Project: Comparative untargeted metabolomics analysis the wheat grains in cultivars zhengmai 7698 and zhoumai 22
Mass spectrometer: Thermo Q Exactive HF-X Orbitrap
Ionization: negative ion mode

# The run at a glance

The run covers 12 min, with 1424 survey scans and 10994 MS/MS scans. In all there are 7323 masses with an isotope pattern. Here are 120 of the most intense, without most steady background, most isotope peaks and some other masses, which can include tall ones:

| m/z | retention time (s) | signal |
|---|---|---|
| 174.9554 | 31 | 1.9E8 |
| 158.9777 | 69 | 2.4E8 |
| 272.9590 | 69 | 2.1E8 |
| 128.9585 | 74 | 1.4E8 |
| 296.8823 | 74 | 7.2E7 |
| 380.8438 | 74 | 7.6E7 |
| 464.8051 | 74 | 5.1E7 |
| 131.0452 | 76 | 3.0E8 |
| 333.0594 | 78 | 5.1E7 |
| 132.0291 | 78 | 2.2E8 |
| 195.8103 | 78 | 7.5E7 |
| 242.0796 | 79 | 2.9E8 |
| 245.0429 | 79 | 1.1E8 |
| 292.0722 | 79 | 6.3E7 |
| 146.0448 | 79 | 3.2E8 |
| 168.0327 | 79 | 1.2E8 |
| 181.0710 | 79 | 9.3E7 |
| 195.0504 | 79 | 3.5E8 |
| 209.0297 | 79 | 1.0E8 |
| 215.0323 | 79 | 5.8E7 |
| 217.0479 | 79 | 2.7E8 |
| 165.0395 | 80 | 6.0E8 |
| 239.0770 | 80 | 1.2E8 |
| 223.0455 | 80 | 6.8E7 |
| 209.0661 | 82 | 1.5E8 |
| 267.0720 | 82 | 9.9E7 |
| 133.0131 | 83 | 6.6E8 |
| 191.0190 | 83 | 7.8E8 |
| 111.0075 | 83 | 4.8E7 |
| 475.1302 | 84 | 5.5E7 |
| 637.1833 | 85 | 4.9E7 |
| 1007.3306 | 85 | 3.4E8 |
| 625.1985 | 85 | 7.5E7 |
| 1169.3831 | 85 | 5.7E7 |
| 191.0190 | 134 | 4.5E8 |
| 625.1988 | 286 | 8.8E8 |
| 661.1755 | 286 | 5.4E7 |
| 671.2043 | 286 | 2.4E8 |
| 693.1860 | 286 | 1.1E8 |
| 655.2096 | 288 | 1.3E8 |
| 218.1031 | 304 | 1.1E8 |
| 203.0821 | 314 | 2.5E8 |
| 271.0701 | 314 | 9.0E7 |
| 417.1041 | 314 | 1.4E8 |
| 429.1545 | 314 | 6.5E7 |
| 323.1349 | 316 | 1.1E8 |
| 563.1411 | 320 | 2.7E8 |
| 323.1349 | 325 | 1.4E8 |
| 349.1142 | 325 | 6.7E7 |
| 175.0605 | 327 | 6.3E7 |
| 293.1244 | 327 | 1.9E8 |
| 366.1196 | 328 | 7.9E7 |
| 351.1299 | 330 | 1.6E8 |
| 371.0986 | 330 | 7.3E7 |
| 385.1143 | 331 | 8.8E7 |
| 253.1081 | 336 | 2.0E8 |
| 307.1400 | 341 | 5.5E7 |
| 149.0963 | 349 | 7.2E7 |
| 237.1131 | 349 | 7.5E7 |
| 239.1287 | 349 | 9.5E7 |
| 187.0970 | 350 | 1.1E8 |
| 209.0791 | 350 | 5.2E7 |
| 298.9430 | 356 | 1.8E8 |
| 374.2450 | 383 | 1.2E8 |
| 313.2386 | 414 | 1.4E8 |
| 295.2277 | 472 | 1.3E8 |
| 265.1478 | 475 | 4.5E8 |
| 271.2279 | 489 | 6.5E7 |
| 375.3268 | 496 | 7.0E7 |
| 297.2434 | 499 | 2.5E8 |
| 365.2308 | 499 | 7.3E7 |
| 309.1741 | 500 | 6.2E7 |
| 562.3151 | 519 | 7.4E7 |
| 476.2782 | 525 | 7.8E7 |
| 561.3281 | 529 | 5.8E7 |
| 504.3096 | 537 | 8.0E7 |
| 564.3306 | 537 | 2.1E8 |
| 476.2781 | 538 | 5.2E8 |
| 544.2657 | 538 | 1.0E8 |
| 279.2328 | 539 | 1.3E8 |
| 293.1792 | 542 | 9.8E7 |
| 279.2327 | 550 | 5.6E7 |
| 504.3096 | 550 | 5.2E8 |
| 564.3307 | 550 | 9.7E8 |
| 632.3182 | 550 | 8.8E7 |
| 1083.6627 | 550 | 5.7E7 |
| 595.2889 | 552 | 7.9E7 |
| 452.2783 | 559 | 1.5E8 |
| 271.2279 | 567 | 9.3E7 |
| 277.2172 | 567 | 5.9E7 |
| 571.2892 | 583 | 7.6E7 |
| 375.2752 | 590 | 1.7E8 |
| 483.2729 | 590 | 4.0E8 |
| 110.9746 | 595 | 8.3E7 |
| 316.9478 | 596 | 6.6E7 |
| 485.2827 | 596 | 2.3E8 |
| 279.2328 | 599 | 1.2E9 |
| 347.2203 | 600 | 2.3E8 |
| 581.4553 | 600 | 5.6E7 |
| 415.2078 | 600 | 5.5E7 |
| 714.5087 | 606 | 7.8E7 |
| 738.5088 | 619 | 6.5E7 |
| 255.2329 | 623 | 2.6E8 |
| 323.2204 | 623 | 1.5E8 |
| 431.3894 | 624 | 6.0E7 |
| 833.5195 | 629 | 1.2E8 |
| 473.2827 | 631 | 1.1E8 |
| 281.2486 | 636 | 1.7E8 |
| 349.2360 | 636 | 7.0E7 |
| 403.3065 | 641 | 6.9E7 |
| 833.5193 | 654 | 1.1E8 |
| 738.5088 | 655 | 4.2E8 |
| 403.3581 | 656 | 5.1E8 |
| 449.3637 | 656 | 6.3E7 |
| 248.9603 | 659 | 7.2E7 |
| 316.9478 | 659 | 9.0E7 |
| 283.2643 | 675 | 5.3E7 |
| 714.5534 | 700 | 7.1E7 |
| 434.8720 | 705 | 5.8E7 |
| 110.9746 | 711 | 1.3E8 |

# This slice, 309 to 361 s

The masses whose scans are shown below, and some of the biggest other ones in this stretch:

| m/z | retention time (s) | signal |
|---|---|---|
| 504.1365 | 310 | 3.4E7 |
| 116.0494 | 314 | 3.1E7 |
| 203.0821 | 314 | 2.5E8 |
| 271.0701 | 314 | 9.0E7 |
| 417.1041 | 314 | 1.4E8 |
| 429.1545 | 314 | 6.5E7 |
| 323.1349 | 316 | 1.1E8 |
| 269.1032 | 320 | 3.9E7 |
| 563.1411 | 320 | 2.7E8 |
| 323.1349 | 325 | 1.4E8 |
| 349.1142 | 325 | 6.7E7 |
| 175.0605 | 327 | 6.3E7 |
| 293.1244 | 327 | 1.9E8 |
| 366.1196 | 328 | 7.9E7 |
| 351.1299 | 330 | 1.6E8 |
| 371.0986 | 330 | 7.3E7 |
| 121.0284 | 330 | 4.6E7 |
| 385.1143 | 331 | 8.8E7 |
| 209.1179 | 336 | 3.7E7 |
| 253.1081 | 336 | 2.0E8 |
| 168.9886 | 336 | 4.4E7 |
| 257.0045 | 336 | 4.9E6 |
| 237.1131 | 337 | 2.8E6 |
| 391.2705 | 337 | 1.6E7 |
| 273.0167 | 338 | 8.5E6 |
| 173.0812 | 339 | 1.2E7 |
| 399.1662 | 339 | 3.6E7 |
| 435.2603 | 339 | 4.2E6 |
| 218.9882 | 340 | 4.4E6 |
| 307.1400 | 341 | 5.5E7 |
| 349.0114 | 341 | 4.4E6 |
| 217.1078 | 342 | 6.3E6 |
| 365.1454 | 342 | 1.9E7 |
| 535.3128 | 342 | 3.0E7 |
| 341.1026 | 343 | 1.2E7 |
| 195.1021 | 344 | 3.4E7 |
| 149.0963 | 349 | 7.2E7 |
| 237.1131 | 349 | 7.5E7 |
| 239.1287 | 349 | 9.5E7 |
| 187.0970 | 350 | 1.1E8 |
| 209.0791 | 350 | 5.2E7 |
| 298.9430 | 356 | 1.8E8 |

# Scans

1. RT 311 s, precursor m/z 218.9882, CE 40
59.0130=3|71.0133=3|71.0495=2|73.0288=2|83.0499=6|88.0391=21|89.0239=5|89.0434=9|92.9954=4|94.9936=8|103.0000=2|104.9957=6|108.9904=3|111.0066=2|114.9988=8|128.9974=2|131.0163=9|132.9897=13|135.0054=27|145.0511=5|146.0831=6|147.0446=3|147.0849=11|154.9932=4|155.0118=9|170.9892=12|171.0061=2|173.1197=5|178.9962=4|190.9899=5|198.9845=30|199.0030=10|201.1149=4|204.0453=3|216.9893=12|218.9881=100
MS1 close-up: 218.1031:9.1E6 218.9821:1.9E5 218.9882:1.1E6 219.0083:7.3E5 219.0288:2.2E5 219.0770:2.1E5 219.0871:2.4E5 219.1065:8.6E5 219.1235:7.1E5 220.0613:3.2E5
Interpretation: Tentative composition C6HF6O2-. This ion alone may not settle the call. The spectrum may be mixed.

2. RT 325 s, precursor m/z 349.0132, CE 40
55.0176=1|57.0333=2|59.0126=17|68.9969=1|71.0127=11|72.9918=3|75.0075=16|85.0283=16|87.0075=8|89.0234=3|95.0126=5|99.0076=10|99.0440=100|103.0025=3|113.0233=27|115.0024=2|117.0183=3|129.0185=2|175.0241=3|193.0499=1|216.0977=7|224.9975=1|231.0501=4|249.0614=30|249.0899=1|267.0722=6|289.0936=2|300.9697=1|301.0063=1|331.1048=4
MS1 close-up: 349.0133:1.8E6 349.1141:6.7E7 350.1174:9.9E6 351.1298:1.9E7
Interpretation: Formula: undetermined. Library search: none. The spectrum may be mixed.

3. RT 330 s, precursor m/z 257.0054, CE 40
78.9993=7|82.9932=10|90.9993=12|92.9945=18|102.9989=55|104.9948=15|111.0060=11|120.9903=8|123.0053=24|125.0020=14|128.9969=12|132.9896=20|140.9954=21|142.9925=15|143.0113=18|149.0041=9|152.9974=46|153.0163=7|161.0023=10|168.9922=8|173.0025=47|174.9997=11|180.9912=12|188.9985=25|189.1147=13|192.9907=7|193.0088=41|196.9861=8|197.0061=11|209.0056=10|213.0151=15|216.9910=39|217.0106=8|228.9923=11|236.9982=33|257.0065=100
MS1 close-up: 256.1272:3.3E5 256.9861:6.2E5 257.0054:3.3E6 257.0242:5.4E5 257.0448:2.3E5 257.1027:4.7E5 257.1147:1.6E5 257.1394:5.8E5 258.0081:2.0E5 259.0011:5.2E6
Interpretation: Losses from the precursor: HF to 236.9982, CO2 to 213.0151. Formula: undetermined. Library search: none.

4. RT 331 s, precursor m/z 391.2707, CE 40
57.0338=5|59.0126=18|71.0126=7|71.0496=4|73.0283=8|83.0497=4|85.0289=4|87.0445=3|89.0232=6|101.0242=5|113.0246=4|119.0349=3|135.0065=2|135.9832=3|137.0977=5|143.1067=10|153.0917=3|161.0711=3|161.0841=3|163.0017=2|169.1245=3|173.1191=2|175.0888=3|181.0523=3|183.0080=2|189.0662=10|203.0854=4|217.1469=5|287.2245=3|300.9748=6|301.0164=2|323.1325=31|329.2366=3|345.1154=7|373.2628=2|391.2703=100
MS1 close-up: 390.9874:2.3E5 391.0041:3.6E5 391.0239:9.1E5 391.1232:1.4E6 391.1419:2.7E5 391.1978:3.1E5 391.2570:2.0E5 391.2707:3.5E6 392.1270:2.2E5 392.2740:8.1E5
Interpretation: Formula: undetermined. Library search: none. The spectrum may be mixed.

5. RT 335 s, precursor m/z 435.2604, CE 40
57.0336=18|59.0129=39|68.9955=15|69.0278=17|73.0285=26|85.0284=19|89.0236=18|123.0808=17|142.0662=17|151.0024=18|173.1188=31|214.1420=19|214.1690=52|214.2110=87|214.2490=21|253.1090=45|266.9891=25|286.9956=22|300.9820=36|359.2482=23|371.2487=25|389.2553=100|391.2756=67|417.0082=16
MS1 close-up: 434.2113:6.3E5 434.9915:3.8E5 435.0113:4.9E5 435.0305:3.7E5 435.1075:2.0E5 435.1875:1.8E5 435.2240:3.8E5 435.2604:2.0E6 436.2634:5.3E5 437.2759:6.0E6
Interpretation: Formula: undetermined. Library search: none. The spectrum may be mixed.

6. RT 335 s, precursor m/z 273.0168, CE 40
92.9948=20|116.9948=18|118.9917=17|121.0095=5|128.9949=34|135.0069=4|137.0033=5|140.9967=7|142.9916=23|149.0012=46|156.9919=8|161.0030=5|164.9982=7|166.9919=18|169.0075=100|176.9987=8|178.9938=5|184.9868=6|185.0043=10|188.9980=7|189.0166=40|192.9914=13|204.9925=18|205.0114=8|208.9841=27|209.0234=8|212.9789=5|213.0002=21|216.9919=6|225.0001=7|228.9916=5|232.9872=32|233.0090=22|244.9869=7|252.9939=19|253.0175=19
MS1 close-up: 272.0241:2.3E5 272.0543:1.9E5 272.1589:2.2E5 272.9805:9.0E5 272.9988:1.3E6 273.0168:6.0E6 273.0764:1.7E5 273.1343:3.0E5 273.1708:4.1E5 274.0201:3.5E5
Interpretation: Tentative composition C11H10ClO6-. This ion alone may not settle the call.

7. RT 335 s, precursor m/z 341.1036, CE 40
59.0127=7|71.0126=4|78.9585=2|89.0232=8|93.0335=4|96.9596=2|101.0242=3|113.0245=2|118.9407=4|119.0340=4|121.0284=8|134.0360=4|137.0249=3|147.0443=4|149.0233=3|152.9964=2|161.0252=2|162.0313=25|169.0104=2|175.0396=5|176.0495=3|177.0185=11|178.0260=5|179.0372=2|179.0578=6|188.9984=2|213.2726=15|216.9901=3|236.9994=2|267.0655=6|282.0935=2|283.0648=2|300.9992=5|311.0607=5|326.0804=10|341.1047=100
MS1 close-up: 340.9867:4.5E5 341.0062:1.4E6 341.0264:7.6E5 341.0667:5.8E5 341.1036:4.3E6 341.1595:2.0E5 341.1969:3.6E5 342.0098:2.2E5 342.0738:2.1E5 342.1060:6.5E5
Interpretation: Formula: undetermined. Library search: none.

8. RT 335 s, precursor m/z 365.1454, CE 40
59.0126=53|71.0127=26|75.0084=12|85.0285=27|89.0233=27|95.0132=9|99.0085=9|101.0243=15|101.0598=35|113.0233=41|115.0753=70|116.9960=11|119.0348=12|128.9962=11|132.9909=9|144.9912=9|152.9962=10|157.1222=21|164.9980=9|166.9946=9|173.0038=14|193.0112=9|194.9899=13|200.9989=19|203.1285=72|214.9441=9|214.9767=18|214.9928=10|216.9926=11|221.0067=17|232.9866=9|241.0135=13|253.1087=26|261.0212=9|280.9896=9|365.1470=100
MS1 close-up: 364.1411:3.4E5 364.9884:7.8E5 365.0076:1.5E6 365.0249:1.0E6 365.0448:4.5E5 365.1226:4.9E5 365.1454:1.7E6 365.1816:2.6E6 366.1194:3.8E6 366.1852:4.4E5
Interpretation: Tentative composition C15H25O10-. The spectrum may be mixed.
Peak formulas, by exact mass: 59.0126: C2H3O2- | 71.0127: C3H3O2- | 75.0084: C2H3O3- | 85.0285: C4H5O2- | 89.0233: C3H5O3- | 95.0132: C5H3O2- | 99.0085: C4H3O3- | 101.0243: C4H5O3- | 101.0598: C5H9O2- | 113.0233: C5H5O3- | 115.0753: C6H11O2- | 119.0348: C4H7O4- | 157.1222: C9H17O2- | 365.1470: C15H25O10- (precursor)

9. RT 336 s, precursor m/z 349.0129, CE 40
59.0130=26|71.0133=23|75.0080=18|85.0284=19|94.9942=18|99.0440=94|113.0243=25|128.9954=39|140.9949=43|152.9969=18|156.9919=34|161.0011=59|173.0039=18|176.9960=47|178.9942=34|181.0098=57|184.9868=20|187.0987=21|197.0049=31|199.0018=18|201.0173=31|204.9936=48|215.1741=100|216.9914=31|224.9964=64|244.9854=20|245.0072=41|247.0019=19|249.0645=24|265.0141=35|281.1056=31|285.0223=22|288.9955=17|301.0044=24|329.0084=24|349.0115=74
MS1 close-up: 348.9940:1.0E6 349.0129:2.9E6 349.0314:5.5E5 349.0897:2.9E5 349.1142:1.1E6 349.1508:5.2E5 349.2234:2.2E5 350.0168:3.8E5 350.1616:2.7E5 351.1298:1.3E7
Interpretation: Formula: undetermined. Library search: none. The spectrum may be mixed.

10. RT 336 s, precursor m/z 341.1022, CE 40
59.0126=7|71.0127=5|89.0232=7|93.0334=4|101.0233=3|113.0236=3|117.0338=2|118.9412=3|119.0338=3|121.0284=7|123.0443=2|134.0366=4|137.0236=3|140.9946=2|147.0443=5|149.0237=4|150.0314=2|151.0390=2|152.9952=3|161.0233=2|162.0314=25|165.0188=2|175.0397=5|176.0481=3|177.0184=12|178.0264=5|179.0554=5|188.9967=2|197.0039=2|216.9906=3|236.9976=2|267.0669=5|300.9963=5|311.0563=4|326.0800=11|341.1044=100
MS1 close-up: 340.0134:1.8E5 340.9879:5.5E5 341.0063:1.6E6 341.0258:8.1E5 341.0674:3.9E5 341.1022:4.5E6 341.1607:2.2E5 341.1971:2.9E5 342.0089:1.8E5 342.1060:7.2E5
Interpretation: Formula: undetermined. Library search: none.

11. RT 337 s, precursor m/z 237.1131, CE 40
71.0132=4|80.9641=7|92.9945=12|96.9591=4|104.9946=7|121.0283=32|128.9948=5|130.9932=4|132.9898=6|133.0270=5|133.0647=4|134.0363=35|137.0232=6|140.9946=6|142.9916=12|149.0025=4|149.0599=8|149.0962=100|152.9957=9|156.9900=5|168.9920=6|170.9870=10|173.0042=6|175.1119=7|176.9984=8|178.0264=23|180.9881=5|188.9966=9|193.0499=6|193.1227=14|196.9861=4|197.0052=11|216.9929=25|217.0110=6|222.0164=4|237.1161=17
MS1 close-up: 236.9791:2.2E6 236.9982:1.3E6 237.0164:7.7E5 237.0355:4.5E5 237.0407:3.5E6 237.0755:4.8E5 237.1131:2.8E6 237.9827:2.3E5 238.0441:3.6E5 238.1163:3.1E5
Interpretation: Tentative composition C13H17O4-. The spectrum may be mixed.
Peak formulas, by exact mass: 121.0283: C7H5O2- (C6H12O2 lost) | 133.0647: C9H9O- (C4H8O3 lost) | 134.0363: C8H6O2-• | 137.0232: C7H5O3- (C6H12O lost) | 149.0599: C9H9O2- (C4H8O2 lost) | 149.0962: C10H13O- (C3H4O3 lost) | 175.1119: C12H15O- (CH2O3 lost) | 193.0499: C10H9O4- (C3H8 lost) | 193.1227: C12H17O2- (CO2 lost)

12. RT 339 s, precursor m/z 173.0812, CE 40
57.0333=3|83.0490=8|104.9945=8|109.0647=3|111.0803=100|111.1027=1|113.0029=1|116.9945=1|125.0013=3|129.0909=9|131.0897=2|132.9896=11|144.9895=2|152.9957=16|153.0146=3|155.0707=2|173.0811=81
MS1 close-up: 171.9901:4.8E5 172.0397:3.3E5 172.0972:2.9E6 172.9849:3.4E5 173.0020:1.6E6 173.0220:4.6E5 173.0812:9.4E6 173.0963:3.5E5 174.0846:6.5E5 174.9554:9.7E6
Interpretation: Likely formula C8H14O4 ([M-H]-, ion C8H13O4-). Class: Fatty Acyls.
Peak formulas, by exact mass: 83.0490: C5H7O- (C3H6O3 lost) | 111.0803: C7H11O- (CH2O3 lost) | 129.0909: C7H13O2- (CO2 lost) | 173.0811: C8H13O4- (precursor)
Ranked candidates for C8H14O4 [M-H]-: Suberic acid, O=C(O)CCCCCCC(=O)O 43% | something else 57%

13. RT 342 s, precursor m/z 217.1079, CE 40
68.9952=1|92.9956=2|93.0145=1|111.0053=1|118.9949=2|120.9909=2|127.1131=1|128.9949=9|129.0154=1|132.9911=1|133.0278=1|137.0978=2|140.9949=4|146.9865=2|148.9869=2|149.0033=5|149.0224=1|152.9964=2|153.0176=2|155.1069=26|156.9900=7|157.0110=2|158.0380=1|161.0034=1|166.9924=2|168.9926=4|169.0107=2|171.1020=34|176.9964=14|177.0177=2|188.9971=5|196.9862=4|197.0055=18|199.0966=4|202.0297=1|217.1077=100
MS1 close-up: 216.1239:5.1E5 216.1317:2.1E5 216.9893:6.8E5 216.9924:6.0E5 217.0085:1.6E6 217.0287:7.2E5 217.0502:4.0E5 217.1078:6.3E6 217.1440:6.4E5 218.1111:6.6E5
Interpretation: The ion is C10H17O5-.

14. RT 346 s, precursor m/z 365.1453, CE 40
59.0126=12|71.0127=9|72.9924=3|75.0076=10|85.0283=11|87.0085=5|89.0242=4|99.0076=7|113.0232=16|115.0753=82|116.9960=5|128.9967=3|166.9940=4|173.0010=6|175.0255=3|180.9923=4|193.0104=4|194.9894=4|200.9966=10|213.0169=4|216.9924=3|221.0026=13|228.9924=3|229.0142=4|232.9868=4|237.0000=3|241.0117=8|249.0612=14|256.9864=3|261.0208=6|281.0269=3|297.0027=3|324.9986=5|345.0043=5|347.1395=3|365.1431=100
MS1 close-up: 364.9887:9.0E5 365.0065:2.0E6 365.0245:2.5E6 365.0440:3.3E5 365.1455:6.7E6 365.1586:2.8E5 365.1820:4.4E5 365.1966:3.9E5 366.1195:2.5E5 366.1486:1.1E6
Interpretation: The ion is C15H25O10-.
Peak formulas, by exact mass: 59.0126: C2H3O2- | 71.0127: C3H3O2- | 75.0076: C2H3O3- | 85.0283: C4H5O2- | 87.0085: C3H3O3- | 89.0242: C3H5O3- | 99.0076: C4H3O3- | 113.0232: C5H5O3- | 115.0753: C6H11O2- | 365.1431: C15H25O10- (precursor)

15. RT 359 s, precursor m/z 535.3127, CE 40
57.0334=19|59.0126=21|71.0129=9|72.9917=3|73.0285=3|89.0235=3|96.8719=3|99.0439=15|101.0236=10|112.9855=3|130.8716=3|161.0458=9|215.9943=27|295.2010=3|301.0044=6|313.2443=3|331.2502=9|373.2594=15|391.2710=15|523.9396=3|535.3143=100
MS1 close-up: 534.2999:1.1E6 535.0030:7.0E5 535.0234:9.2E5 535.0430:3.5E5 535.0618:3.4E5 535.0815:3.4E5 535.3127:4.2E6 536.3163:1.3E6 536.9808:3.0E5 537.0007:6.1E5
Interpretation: Formula: undetermined. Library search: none.

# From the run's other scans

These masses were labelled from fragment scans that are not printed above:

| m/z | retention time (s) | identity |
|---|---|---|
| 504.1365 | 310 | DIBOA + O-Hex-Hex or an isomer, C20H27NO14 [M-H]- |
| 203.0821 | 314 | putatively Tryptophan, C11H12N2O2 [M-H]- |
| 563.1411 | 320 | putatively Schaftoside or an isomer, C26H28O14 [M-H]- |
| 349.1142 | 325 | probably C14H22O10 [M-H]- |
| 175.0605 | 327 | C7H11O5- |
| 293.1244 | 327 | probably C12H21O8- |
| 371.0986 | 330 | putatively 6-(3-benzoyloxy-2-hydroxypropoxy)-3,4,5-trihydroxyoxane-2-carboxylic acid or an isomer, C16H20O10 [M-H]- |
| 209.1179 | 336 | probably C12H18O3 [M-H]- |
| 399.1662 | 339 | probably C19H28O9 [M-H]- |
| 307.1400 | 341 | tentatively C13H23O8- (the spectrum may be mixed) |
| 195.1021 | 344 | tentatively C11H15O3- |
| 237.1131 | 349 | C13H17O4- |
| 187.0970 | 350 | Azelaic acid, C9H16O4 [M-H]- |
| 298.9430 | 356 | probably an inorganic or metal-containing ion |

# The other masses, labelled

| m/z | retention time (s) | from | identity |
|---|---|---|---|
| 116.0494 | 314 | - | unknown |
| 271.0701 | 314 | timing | probably [M-H+HCOONa]- of the molecule that gives 203.0821 (putatively Tryptophan) |
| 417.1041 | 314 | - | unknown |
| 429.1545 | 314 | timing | probably [2M+Na-2H]- of the molecule that gives 203.0821 (putatively Tryptophan) |
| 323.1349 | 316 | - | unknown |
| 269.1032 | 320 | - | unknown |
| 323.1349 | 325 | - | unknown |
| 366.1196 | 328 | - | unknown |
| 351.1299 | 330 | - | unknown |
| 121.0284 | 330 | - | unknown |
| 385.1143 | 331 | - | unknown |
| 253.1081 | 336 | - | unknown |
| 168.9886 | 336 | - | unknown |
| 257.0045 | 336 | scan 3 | unknown |
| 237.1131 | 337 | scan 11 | tentatively C13H17O4- (the spectrum may be mixed) |
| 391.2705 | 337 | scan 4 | unknown |
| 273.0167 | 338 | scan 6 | tentatively C11H10ClO6- |
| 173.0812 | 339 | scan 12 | probably C8H14O4 [M-H]- |
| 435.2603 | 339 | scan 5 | unknown |
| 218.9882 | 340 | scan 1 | tentatively C6HF6O2- (the spectrum may be mixed) |
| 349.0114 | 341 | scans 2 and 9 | unknown |
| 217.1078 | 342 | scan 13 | probably C10H17O5- |
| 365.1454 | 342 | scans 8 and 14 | tentatively C15H25O10- (the spectrum may be mixed) |
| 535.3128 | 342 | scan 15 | unknown |
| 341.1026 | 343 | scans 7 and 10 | unknown |
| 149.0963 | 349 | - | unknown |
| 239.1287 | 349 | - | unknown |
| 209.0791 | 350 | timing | probably [M+Na-2H]- of the molecule that gives 187.0970 (Azelaic acid) |

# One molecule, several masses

- At 314 s, 3 masses probably come from one molecule, putatively Tryptophan (C11H12N2O2): 203.0821 [M-H]-, 271.0701 [M-H+HCOONa]- and 429.1545 [2M+Na-2H]-.
- At 350 s, 2 masses probably come from one molecule, Azelaic acid (C9H16O4): 187.0970 [M-H]- and 209.0791 [M+Na-2H]-.